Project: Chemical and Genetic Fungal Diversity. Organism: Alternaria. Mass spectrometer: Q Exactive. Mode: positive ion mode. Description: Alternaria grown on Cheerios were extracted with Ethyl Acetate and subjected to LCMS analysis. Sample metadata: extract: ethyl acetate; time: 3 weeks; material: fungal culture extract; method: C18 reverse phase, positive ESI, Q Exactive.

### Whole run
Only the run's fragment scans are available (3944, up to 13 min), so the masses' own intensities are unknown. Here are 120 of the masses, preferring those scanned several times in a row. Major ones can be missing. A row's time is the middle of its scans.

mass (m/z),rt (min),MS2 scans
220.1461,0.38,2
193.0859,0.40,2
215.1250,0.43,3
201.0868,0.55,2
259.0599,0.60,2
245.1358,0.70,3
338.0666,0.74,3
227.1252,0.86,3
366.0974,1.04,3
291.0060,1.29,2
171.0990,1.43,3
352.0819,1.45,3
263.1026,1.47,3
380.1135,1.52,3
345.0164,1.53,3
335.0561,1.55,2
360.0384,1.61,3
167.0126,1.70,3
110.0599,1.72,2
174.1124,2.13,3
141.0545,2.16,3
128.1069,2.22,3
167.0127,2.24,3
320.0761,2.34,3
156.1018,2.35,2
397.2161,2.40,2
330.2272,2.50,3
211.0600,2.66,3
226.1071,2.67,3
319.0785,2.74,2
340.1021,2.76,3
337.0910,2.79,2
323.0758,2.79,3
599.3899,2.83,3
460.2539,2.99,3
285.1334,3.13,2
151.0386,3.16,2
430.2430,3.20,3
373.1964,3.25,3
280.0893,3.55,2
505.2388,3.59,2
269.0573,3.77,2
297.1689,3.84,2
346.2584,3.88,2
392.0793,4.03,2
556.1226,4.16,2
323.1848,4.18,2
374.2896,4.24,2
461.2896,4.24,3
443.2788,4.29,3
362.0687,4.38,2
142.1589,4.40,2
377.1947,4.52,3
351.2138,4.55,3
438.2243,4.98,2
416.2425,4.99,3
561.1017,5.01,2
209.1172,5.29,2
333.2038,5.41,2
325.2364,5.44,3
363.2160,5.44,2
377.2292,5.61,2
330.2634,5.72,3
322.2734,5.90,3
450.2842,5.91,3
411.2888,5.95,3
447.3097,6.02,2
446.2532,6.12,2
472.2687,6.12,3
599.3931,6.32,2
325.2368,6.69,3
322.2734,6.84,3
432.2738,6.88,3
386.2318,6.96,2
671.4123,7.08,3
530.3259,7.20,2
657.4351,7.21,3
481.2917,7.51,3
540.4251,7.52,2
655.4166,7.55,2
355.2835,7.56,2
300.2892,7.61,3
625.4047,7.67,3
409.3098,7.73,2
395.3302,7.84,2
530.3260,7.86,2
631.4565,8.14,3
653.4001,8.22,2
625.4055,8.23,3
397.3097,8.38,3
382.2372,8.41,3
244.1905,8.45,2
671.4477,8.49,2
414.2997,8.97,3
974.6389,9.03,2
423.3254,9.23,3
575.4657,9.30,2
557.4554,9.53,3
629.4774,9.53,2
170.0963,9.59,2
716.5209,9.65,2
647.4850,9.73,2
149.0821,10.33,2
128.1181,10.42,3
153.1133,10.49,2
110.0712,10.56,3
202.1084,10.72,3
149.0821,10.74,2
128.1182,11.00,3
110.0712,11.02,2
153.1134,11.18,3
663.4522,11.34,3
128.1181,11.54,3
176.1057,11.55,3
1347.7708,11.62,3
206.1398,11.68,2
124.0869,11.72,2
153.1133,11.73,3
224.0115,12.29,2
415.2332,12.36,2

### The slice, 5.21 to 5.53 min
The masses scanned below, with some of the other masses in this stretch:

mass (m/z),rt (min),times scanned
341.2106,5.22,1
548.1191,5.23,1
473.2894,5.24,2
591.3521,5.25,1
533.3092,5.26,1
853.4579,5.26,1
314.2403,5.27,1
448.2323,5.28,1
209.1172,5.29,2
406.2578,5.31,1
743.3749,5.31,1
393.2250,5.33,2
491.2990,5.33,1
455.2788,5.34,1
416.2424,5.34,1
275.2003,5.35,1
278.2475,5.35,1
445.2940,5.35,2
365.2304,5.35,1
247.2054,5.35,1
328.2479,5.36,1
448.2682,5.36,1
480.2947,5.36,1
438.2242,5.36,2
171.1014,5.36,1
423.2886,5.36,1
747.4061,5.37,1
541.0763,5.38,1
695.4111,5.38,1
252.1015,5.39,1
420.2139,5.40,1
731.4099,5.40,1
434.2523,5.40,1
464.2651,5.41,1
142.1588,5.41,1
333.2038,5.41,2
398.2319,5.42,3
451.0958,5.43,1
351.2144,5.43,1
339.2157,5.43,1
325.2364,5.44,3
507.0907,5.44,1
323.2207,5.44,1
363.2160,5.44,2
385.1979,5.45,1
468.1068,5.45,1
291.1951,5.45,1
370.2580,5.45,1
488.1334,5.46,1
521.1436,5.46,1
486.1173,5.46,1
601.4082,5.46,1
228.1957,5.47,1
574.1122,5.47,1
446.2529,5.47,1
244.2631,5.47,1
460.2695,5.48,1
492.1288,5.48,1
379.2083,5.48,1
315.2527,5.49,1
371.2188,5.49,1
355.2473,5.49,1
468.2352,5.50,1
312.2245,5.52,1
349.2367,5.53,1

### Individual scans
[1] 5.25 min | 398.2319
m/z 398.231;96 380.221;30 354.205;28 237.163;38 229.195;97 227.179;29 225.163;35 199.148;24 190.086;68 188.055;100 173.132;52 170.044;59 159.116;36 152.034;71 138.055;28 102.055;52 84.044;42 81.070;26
Ion C24H32NO4+, likely [M+H]+ of C24H31NO4; structure open. Confidence 0.90. Class: Pyrrolines.
Candidates for C24H31NO4 [M+H]+, with the chance of each: Altercrasin E, CC=CC1C=C2C=CC3CC(C)CCC3C2(C)C(=O)C12C(=O)NC(C(C)O)C2=O, p=0.15 | CC=CC=CC1C=CC2CC(C)C=CC2C1(C)C(O)=C1C(=O)NC(C(C)O)C1=O (in silico), p=0.10 | something else, p=0.75
Assigned peaks: m/z 81.070 C6H9+ | m/z 84.044 C4H6NO+ | m/z 102.055 C4H8NO2+ | m/z 138.055 C7H8NO2+ | m/z 152.034 C7H6NO3+ | m/z 159.116 C12H15+ | m/z 170.044 C7H8NO4+ | m/z 173.132 C13H17+ | m/z 190.086 C11H12NO2+ | m/z 199.148 C15H19+ | m/z 225.163 C17H21+ | m/z 227.179 C17H23+ | m/z 229.195 C17H25+ | m/z 237.163 C18H21+ | m/z 354.205 C22H28NO3+ loss of C2H4O | m/z 380.221 C24H30NO3+ loss of H2O | m/z 398.231 precursor

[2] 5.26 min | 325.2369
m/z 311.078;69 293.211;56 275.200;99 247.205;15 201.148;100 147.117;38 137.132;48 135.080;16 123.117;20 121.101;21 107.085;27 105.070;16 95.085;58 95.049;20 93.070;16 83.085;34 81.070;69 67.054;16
Ion C19H33O4+, likely [M+H]+ of C19H32O4; structure open. Confidence 0.82.
Assigned peaks: m/z 67.054 C5H7+ | m/z 81.070 C6H9+ | m/z 83.085 C6H11+ | m/z 93.070 C7H9+ | m/z 95.049 C6H7O+ | m/z 95.085 C7H11+ | m/z 105.070 C8H9+ | m/z 107.085 C8H11+ | m/z 123.117 C9H15+ | m/z 135.080 C9H11O+ | m/z 137.132 C10H17+ | m/z 147.117 C11H15+ | m/z 201.148 C11H21O3+ | m/z 247.205 C17H27O+ loss of C2H6O3 | m/z 275.200 C18H27O2+ | m/z 293.211 C18H29O3+ loss of CH4O

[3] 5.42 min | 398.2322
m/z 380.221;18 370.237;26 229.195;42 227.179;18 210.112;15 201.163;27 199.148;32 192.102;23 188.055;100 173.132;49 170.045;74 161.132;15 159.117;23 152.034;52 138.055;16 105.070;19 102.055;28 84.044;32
Ion C24H32NO4+, likely [M+H]+ of C24H31NO4; structure open. Confidence 0.91.
Candidates for C24H31NO4 [M+H]+, with the chance of each: Altercrasin E, CC=CC1C=C2C=CC3CC(C)CCC3C2(C)C(=O)C12C(=O)NC(C(C)O)C2=O, p=0.15 | CC=CC=CC1C=CC2CC(C)C=CC2C1(C)C(O)=C1C(=O)NC(C(C)O)C1=O (in silico), p=0.10 | something else, p=0.75
Assigned peaks: m/z 84.044 C4H6NO+ | m/z 102.055 C4H8NO2+ | m/z 105.070 C8H9+ | m/z 138.055 C7H8NO2+ | m/z 152.034 C7H6NO3+ | m/z 159.117 C12H15+ | m/z 161.132 C12H17+ | m/z 170.045 C7H8NO4+ | m/z 173.132 C13H17+ | m/z 192.102 C11H14NO2+ | m/z 199.148 C15H19+ | m/z 201.163 C15H21+ | m/z 210.112 C11H16NO3+ | m/z 227.179 C17H23+ | m/z 229.195 C17H25+ | m/z 370.237 C23H32NO3+ loss of CO | m/z 380.221 C24H30NO3+ loss of H2O

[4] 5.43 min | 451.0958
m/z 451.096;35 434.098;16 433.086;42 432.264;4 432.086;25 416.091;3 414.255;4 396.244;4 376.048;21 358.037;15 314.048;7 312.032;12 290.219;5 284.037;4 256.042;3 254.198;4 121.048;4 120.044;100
Ion C23H19N2O6S+, likely [M+H]+ of C23H18N2O6S; structure open. Confidence 0.92.
Assigned peaks: m/z 120.044 C7H6NO+ | m/z 284.037 C15H10NO3S+ | m/z 312.032 C16H10NO4S+ | m/z 314.048 C16H12NO4S+ | m/z 358.037 C17H12NO6S+ loss of C6H7N | m/z 433.086 C23H17N2O5S+ loss of H2O | m/z 451.096 precursor

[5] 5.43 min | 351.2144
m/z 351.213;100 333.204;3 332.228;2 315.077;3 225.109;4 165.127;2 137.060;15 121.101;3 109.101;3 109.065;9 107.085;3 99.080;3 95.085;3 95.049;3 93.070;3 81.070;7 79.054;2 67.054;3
Precursor loses H2O to 333.204. Small ions: 165.127 C11H17O+, 137.060 C8H9O2+, 109.101 C8H13+, 109.065 C7H9O+, 107.085 C8H11+, 99.080 C6H11O+, 95.085 C7H11+, 95.049 C6H7O+, 93.070 C7H9+, 81.070 C6H9+, 79.054 C6H7+, 67.054 C5H7+. Candidate ion formulas, none certain: C18H32NaO5+ 0.22. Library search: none.

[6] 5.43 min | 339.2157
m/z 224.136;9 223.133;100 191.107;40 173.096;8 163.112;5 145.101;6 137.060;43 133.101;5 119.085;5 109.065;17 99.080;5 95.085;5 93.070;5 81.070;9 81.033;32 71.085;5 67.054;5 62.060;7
Ion formula probably C19H31O5+. Another ion of the same compound would help confirm this. Confidence 0.65.
Assigned peaks: m/z 67.054 C5H7+ | m/z 71.085 C5H11+ | m/z 81.033 C5H5O+ | m/z 81.070 C6H9+ | m/z 93.070 C7H9+ | m/z 95.085 C7H11+ | m/z 99.080 C6H11O+ | m/z 109.065 C7H9O+ | m/z 119.085 C9H11+ | m/z 133.101 C10H13+ | m/z 137.060 C8H9O2+ | m/z 145.101 C11H13+ | m/z 163.112 C11H15O+ | m/z 173.096 C12H13O+ | m/z 191.107 C12H15O2+ | m/z 223.133 C13H19O3+

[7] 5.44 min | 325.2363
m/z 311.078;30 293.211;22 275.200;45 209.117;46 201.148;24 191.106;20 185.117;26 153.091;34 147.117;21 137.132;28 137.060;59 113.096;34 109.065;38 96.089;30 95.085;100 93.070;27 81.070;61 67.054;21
Ion C19H33O4+, likely [M+H]+ of C19H32O4; structure open. Confidence 0.79.
Assigned peaks: m/z 67.054 C5H7+ | m/z 81.070 C6H9+ | m/z 93.070 C7H9+ | m/z 95.085 C7H11+ | m/z 109.065 C7H9O+ | m/z 113.096 C7H13O+ | m/z 137.060 C8H9O2+ | m/z 137.132 C10H17+ | m/z 147.117 C11H15+ | m/z 153.091 C9H13O2+ | m/z 185.117 C10H17O3+ | m/z 201.148 C11H21O3+ | m/z 209.117 C12H17O3+ | m/z 275.200 C18H27O2+ | m/z 293.211 C18H29O3+ loss of CH4O

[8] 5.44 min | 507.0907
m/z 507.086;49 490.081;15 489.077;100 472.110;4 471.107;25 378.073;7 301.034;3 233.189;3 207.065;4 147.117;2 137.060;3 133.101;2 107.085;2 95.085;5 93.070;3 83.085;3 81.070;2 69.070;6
Ion formula probably C26H19O11+.

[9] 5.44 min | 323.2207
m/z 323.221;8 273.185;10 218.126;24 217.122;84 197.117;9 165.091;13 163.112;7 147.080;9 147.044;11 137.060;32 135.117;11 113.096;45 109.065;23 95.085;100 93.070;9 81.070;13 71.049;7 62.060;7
Ion formula probably C19H31O4+. A better scan would help confirm this. Confidence 0.89.
Assigned peaks: m/z 71.049 C4H7O+ | m/z 81.070 C6H9+ | m/z 93.070 C7H9+ | m/z 95.085 C7H11+ | m/z 109.065 C7H9O+ | m/z 113.096 C7H13O+ | m/z 135.117 C10H15+ | m/z 137.060 C8H9O2+ | m/z 147.044 C9H7O2+ | m/z 147.080 C10H11O+ | m/z 163.112 C11H15O+ | m/z 165.091 C10H13O2+ | m/z 197.117 C11H17O3+ | m/z 273.185 C18H25O2+ | m/z 323.221 precursor

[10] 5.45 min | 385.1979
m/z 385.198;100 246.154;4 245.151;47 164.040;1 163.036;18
Ion C21H30NaO5+, likely [M+Na]+ of C21H30O5; structure open. Confidence 0.72.
Candidates for C21H30O5 [M+Na]+, with the chance of each: Talarolutin A, CC1CC(=O)C2=C(O1)OC1(C)CCC3C(C)(C)C(O)CC(=O)C3(C)C1C2, p=0.06 | CC1CC(=O)C2=C(O1)OC1(C)CCC3(O)C(C)(C)CCC(=O)C3(C)C1C2, p=0.04 | something else, p=0.90
Assigned peaks: m/z 163.036 C7H8NaO3+ | m/z 245.151 C14H22NaO2+ | m/z 385.198 precursor

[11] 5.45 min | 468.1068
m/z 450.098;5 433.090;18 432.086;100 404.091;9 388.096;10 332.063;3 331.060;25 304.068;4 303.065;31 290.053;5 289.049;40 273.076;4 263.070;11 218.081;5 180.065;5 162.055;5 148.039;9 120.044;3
Ion C27H18NO7+, likely [M+H]+ of C27H17NO7; structure open. Confidence 0.86.
Assigned peaks: m/z 148.039 C8H6NO2+ | m/z 162.055 C9H8NO2+ | m/z 263.070 C17H11O3+ | m/z 303.065 C19H11O4+ | m/z 331.060 C20H11O5+ | m/z 388.096 C26H14NO3+ loss of CH4O4 | m/z 404.091 C26H14NO4+ loss of CH2O2 + H2O | m/z 432.086 C27H14NO5+ loss of 2 H2O | m/z 450.098 C27H16NO6+ loss of H2O

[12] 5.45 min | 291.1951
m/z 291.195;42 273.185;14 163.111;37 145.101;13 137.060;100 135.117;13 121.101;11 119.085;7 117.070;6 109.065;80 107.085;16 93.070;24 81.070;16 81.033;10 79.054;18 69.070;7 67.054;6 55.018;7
Ion formula C18H27O3+; adduct and structure open. Confidence 1.00.
Assigned peaks: m/z 55.018 C3H3O+ | m/z 67.054 C5H7+ | m/z 69.070 C5H9+ | m/z 79.054 C6H7+ | m/z 81.033 C5H5O+ | m/z 81.070 C6H9+ | m/z 93.070 C7H9+ | m/z 107.085 C8H11+ | m/z 109.065 C7H9O+ | m/z 117.070 C9H9+ | m/z 119.085 C9H11+ | m/z 135.117 C10H15+ | m/z 137.060 C8H9O2+ | m/z 145.101 C11H13+ | m/z 163.111 C11H15O+ | m/z 273.185 C18H25O2+ loss of H2O | m/z 291.195 precursor

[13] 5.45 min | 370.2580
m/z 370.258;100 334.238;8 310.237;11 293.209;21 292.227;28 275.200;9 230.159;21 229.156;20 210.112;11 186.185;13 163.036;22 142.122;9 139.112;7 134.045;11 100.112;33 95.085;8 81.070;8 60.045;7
Ion formula probably C20H36NO5+. Confidence 0.71.
Assigned peaks: m/z 60.045 C2H6NO+ | m/z 81.070 C6H9+ | m/z 95.085 C7H11+ | m/z 100.112 C6H14N+ | m/z 134.045 C4H8NO4+ | m/z 139.112 C9H15O+ | m/z 142.122 C8H16NO+ | m/z 186.185 C11H24NO+ | m/z 210.112 C11H16NO3+ | m/z 275.200 C18H27O2+ | m/z 292.227 C18H30NO2+ loss of C2H6O3 | m/z 310.237 C18H32NO3+ loss of C2H4O2 | m/z 334.238 C20H32NO3+ loss of 2 H2O | m/z 370.258 precursor

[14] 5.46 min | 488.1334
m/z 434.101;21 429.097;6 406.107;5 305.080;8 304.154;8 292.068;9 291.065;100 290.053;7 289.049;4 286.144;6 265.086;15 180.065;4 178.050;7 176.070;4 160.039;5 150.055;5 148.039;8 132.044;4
Ion formula probably C27H22NO8+. A better scan would help confirm this. Confidence 0.76.
Assigned peaks: m/z 132.044 C8H6NO+ | m/z 148.039 C8H6NO2+ | m/z 150.055 C8H8NO2+ | m/z 160.039 C9H6NO2+ | m/z 176.070 C10H10NO2+ | m/z 178.050 C9H8NO3+ | m/z 180.065 C9H10NO3+ | m/z 265.086 C17H13O3+ | m/z 291.065 C18H11O4+ | m/z 305.080 C19H13O4+ | m/z 406.107 C26H16NO4+ | m/z 429.097 C25H17O7+ loss of C2H5NO | m/z 434.101 C27H16NO5+ loss of 3 H2O

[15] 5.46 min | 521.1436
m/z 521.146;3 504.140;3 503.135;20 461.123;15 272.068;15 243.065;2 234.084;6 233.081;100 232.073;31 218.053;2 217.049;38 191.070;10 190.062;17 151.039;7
Ion C28H25O10+, likely [M+H]+ of C28H24O10; structure open. Confidence 0.87.
Assigned peaks: m/z 151.039 C8H7O3+ | m/z 190.062 C11H10O3+• | m/z 191.070 C11H11O3+ | m/z 217.049 C12H9O4+ | m/z 232.073 C13H12O4+• | m/z 233.081 C13H13O4+ | m/z 272.068 C15H12O5+• | m/z 461.123 C26H21O8+ loss of C2H4O2 | m/z 503.135 C28H23O9+ loss of H2O | m/z 521.146 precursor

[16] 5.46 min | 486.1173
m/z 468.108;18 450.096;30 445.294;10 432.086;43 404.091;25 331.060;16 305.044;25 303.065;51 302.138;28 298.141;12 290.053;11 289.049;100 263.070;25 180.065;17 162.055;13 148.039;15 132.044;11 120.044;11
Ion C27H20NO8+, likely [M+H]+ of C27H19NO8; structure open. Confidence 0.77.
Assigned peaks: m/z 120.044 C7H6NO+ | m/z 132.044 C8H6NO+ | m/z 148.039 C8H6NO2+ | m/z 162.055 C9H8NO2+ | m/z 180.065 C9H10NO3+ | m/z 263.070 C17H11O3+ | m/z 303.065 C19H11O4+ | m/z 331.060 C20H11O5+ | m/z 404.091 C26H14NO4+ | m/z 432.086 C27H14NO5+ loss of 3 H2O | m/z 450.096 C27H16NO6+ loss of 2 H2O | m/z 468.108 C27H18NO7+ loss of H2O

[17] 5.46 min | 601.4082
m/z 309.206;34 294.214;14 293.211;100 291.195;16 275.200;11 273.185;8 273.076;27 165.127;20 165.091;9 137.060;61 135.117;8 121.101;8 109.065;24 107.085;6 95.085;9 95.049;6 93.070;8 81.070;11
Ion formula probably C36H57O7+. Confidence 0.56.
Assigned peaks: m/z 81.070 C6H9+ | m/z 93.070 C7H9+ | m/z 95.049 C6H7O+ | m/z 95.085 C7H11+ | m/z 107.085 C8H11+ | m/z 109.065 C7H9O+ | m/z 135.117 C10H15+ | m/z 137.060 C8H9O2+ | m/z 165.091 C10H13O2+ | m/z 165.127 C11H17O+ | m/z 273.076 C15H13O5+ | m/z 273.185 C18H25O2+ | m/z 275.200 C18H27O2+ | m/z 291.195 C18H27O3+ | m/z 293.211 C18H29O3+ | m/z 309.206 C18H29O4+

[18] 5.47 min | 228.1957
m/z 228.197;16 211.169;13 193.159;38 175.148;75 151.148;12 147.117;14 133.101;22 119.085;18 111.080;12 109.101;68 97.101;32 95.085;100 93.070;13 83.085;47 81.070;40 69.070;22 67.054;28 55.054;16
Ion formula C13H26NO2+; adduct and structure open. Confidence 1.00.
Assigned peaks: m/z 55.054 C4H7+ | m/z 67.054 C5H7+ | m/z 69.070 C5H9+ | m/z 81.070 C6H9+ | m/z 83.085 C6H11+ | m/z 93.070 C7H9+ | m/z 95.085 C7H11+ | m/z 97.101 C7H13+ | m/z 109.101 C8H13+ | m/z 111.080 C7H11O+ | m/z 119.085 C9H11+ | m/z 133.101 C10H13+ | m/z 147.117 C11H15+ | m/z 151.148 C11H19+ loss of C2H7NO2 | m/z 175.148 C13H19+ loss of 2 H2O + NH3 | m/z 193.159 C13H21O+ loss of H2O + NH3 | m/z 211.169 C13H23O2+ loss of NH3 | m/z 228.197 precursor

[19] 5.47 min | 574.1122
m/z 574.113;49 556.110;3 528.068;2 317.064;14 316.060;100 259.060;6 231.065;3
Candidate ion formulas, none certain: C33H20NO9+ 0.62. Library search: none.

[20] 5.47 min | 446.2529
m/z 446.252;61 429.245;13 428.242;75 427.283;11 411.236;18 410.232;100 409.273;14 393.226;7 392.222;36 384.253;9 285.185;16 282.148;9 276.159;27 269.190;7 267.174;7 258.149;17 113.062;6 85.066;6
Ion formula C25H36NO6+; adduct and structure open. Confidence 0.97.
Assigned peaks: m/z 258.149 C16H20NO2+ | m/z 267.174 C19H23O+ | m/z 269.190 C19H25O+ | m/z 276.159 C16H22NO3+ | m/z 282.148 C18H20NO2+ | m/z 285.185 C19H25O2+ | m/z 384.253 C24H34NO3+ loss of CH2O3 | m/z 392.222 C25H30NO3+ loss of 3 H2O | m/z 410.232 C25H32NO4+ loss of 2 H2O | m/z 428.242 C25H34NO5+ loss of H2O | m/z 446.252 precursor

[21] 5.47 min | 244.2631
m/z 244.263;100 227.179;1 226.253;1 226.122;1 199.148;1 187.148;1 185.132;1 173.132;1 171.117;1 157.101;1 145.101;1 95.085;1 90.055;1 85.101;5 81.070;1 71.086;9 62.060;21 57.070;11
Ion C15H34NO+, likely [M+H]+ of C15H33NO; structure open. Confidence 0.96.
Candidates for C15H33NO [M+H]+, with the chance of each: 2-(tridecan-2-ylamino)ethanol, CCCCCCCCCCCC(C)NCCO, p=0.15 | something else, p=0.85
Assigned peaks: m/z 57.070 C4H9+ | m/z 62.060 C2H8NO+ | m/z 71.086 C5H11+ | m/z 85.101 C6H13+ | m/z 244.263 precursor

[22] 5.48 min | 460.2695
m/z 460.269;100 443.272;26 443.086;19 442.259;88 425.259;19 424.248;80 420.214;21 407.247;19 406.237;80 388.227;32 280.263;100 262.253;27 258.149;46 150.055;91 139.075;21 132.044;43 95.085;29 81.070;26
Ion formula probably C26H38NO6+. Confidence 0.88.
Candidates for C26H37NO6 [M+H]+, with the chance of each: Militarinone A, CCC(C)CC(C)C=C(C)C=CC=CC(=O)c1c(O)c(C2(O)CCC(O)CC2)cn(O)c1=O, p=0.10 | something else, p=0.90
Assigned peaks: m/z 81.070 C6H9+ | m/z 95.085 C7H11+ | m/z 132.044 C8H6NO+ | m/z 139.075 C8H11O2+ | m/z 150.055 C8H8NO2+ | m/z 258.149 C16H20NO2+ | m/z 262.253 C18H32N+ | m/z 280.263 C18H34NO+ | m/z 388.227 C26H30NO2+ | m/z 406.237 C26H32NO3+ loss of 3 H2O | m/z 424.248 C26H34NO4+ loss of 2 H2O | m/z 442.259 C26H36NO5+ loss of H2O | m/z 460.269 precursor

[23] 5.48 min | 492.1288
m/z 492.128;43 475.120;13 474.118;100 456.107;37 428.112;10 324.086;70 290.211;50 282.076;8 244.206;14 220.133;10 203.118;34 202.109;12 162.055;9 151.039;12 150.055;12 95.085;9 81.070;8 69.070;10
Precursor loses H2O to 474.118, 2 H2O to 456.107. Small ions: 95.085 C7H11+, 81.070 C6H9+, 69.070 C5H9+. No confident formula. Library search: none.

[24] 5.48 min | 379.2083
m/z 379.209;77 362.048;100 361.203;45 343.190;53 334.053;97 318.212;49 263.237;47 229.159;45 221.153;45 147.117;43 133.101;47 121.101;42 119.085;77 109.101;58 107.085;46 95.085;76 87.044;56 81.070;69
Ion formula C19H32NaO6+; adduct and structure open. Another ion of the same compound would help confirm this. Confidence 0.91.
Assigned peaks: m/z 81.070 C6H9+ | m/z 87.044 C4H7O2+ | m/z 95.085 C7H11+ | m/z 107.085 C8H11+ | m/z 109.101 C8H13+ | m/z 119.085 C9H11+ | m/z 133.101 C10H13+ | m/z 147.117 C11H15+ | m/z 221.153 C14H21O2+ | m/z 229.159 C16H21O+ | m/z 379.209 precursor

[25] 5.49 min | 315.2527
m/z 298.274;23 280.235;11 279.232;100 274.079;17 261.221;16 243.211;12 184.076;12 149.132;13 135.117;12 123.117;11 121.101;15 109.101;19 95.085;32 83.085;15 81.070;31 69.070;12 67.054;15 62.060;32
Ion C18H35O4+, likely [M+H]+ of C18H34O4; structure open. Confidence 0.78.
Candidates for C18H34O4 [M+H]+, with the chance of each: 18-hydroxy-(9,10)-epoxy-octadecanoate, O=C(O)CCCCCCCC1OC1CCCCCCCCO, p=0.10 | something else, p=0.90
Assigned peaks: m/z 67.054 C5H7+ | m/z 69.070 C5H9+ | m/z 81.070 C6H9+ | m/z 83.085 C6H11+ | m/z 95.085 C7H11+ | m/z 109.101 C8H13+ | m/z 123.117 C9H15+ | m/z 135.117 C10H15+ | m/z 149.132 C11H17+ | m/z 243.211 C18H27+ | m/z 261.221 C18H29O+ loss of 3 H2O | m/z 279.232 C18H31O2+ loss of 2 H2O

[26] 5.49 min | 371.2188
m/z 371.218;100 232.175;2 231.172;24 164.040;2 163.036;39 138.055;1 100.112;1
Ion C21H32NaO4+, likely [M+Na]+ of C21H32O4; structure open. Confidence 0.91.
Candidates for C21H32O4 [M+Na]+, with the chance of each: ACTG toxin B, CC(C)=CCC=C(C)C1CCC(C)(O)C1CC1=C(O)CCC(O)C1=O, p=0.06 | CC(C)=CCCC(C)C1(O)CCC2(C)OC3=C(CC21)C(=O)C(O)CC3, p=0.06 | Tricycloalternarene I, CC(C)=CCCC(C)(O)C1CCC2(C)OC3=C(CC12)C(=O)C(O)CC3, p=0.04 | something else, p=0.84
Assigned peaks: m/z 163.036 C7H8NaO3+ | m/z 231.172 C14H24NaO+ | m/z 371.218 precursor

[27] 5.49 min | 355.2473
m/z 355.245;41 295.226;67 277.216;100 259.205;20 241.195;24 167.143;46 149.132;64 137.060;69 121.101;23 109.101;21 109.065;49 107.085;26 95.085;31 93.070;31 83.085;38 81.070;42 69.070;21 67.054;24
Ion C20H35O5+, likely [M+H]+ of C20H34O5; structure open. Confidence 0.71.
Assigned peaks: m/z 67.054 C5H7+ | m/z 69.070 C5H9+ | m/z 81.070 C6H9+ | m/z 83.085 C6H11+ | m/z 93.070 C7H9+ | m/z 95.085 C7H11+ | m/z 107.085 C8H11+ | m/z 109.065 C7H9O+ | m/z 109.101 C8H13+ | m/z 137.060 C8H9O2+ | m/z 149.132 C11H17+ | m/z 167.143 C11H19O+ | m/z 241.195 C18H25+ | m/z 259.205 C18H27O+ | m/z 277.216 C18H29O2+ loss of C2H6O3 | m/z 295.226 C18H31O3+ loss of C2H4O2 | m/z 355.245 precursor

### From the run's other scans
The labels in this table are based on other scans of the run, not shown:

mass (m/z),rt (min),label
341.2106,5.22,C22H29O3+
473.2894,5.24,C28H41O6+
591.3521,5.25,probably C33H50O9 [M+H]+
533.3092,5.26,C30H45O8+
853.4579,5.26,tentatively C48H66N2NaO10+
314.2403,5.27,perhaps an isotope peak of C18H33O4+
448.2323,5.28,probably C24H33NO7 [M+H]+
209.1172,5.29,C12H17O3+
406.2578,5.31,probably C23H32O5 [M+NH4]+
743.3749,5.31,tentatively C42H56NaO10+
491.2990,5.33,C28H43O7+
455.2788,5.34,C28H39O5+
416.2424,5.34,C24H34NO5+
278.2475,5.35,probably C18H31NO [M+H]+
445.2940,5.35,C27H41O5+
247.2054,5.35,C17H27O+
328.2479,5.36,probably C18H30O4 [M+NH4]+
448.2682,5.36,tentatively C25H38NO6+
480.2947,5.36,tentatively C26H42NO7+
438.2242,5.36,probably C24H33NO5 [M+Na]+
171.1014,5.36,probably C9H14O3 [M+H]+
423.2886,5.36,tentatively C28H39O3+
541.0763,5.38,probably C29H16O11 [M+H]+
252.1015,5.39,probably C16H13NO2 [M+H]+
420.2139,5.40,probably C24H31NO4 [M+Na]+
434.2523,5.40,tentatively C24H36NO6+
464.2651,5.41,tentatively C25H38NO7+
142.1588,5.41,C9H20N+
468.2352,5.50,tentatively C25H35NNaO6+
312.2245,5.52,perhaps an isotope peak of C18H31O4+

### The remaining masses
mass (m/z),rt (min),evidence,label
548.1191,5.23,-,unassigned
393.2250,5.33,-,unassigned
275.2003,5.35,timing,probably [M+H-2H2O]+ of the molecule that gives 328.2479 (C18H30O4)
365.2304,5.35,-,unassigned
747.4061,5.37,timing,probably [2M+Na]+ of the molecule that gives 385.1979 (C21H30O5)
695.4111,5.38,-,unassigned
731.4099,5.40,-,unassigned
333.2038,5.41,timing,probably [M+Na]+ of the molecule that gives 328.2479 (C18H30O4)
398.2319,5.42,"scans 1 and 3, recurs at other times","probably C24H31NO4 [M+H]+ (perhaps background, or a peak's tail)"
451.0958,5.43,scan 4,probably C23H18N2O6S [M+H]+
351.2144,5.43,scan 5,unassigned
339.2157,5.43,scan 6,tentatively C19H31O5+
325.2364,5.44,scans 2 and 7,probably C19H32O4 [M+H]+
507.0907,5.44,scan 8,tentatively C26H19O11+
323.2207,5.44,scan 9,tentatively C19H31O4+
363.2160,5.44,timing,probably [M+H]+ of the molecule that gives 385.1979 (C21H30O5)
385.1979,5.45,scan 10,probably C21H30O5 [M+Na]+
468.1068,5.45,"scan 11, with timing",probably [M+H-H2O]+ of the molecule that gives 486.1173 (C27H19NO8)
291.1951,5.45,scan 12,C18H27O3+
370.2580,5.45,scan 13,tentatively C20H36NO5+
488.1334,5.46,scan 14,tentatively C27H22NO8+
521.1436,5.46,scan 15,probably C28H24O10 [M+H]+
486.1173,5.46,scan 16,probably C27H19NO8 [M+H]+
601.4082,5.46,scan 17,tentatively C36H57O7+
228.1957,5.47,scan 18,C13H26NO2+
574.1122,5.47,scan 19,unassigned
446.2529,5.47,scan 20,C25H36NO6+
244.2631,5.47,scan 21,probably C15H33NO [M+H]+
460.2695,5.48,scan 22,tentatively C26H38NO6+
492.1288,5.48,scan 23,unassigned
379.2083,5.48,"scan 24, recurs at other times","probably C19H32NaO6+ (perhaps background, or a peak's tail)"
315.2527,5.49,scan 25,probably C18H34O4 [M+H]+
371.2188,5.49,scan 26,probably C21H32O4 [M+Na]+
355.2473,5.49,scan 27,probably C20H34O5 [M+H]+
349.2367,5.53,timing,probably [M+H]+ of the molecule that gives 371.2188 (C21H32O4)

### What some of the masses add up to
- At 5.36 min, 3 masses probably come from one molecule, C18H30O4: 328.2479 [M+NH4]+, 333.2038 [M+Na]+ and 275.2003 [M+H-2H2O]+.
- At 5.45 min, 3 masses probably come from one molecule, C21H30O5: 385.1979 [M+Na]+, 363.2160 [M+H]+ and 747.4061 [2M+Na]+.
- At 5.46 min, 2 masses probably come from one molecule, C27H19NO8: 486.1173 [M+H]+ and 468.1068 [M+H-H2O]+.
- At 5.49 min, 2 masses probably come from one molecule, C21H32O4: 371.2188 [M+Na]+ and 349.2367 [M+H]+.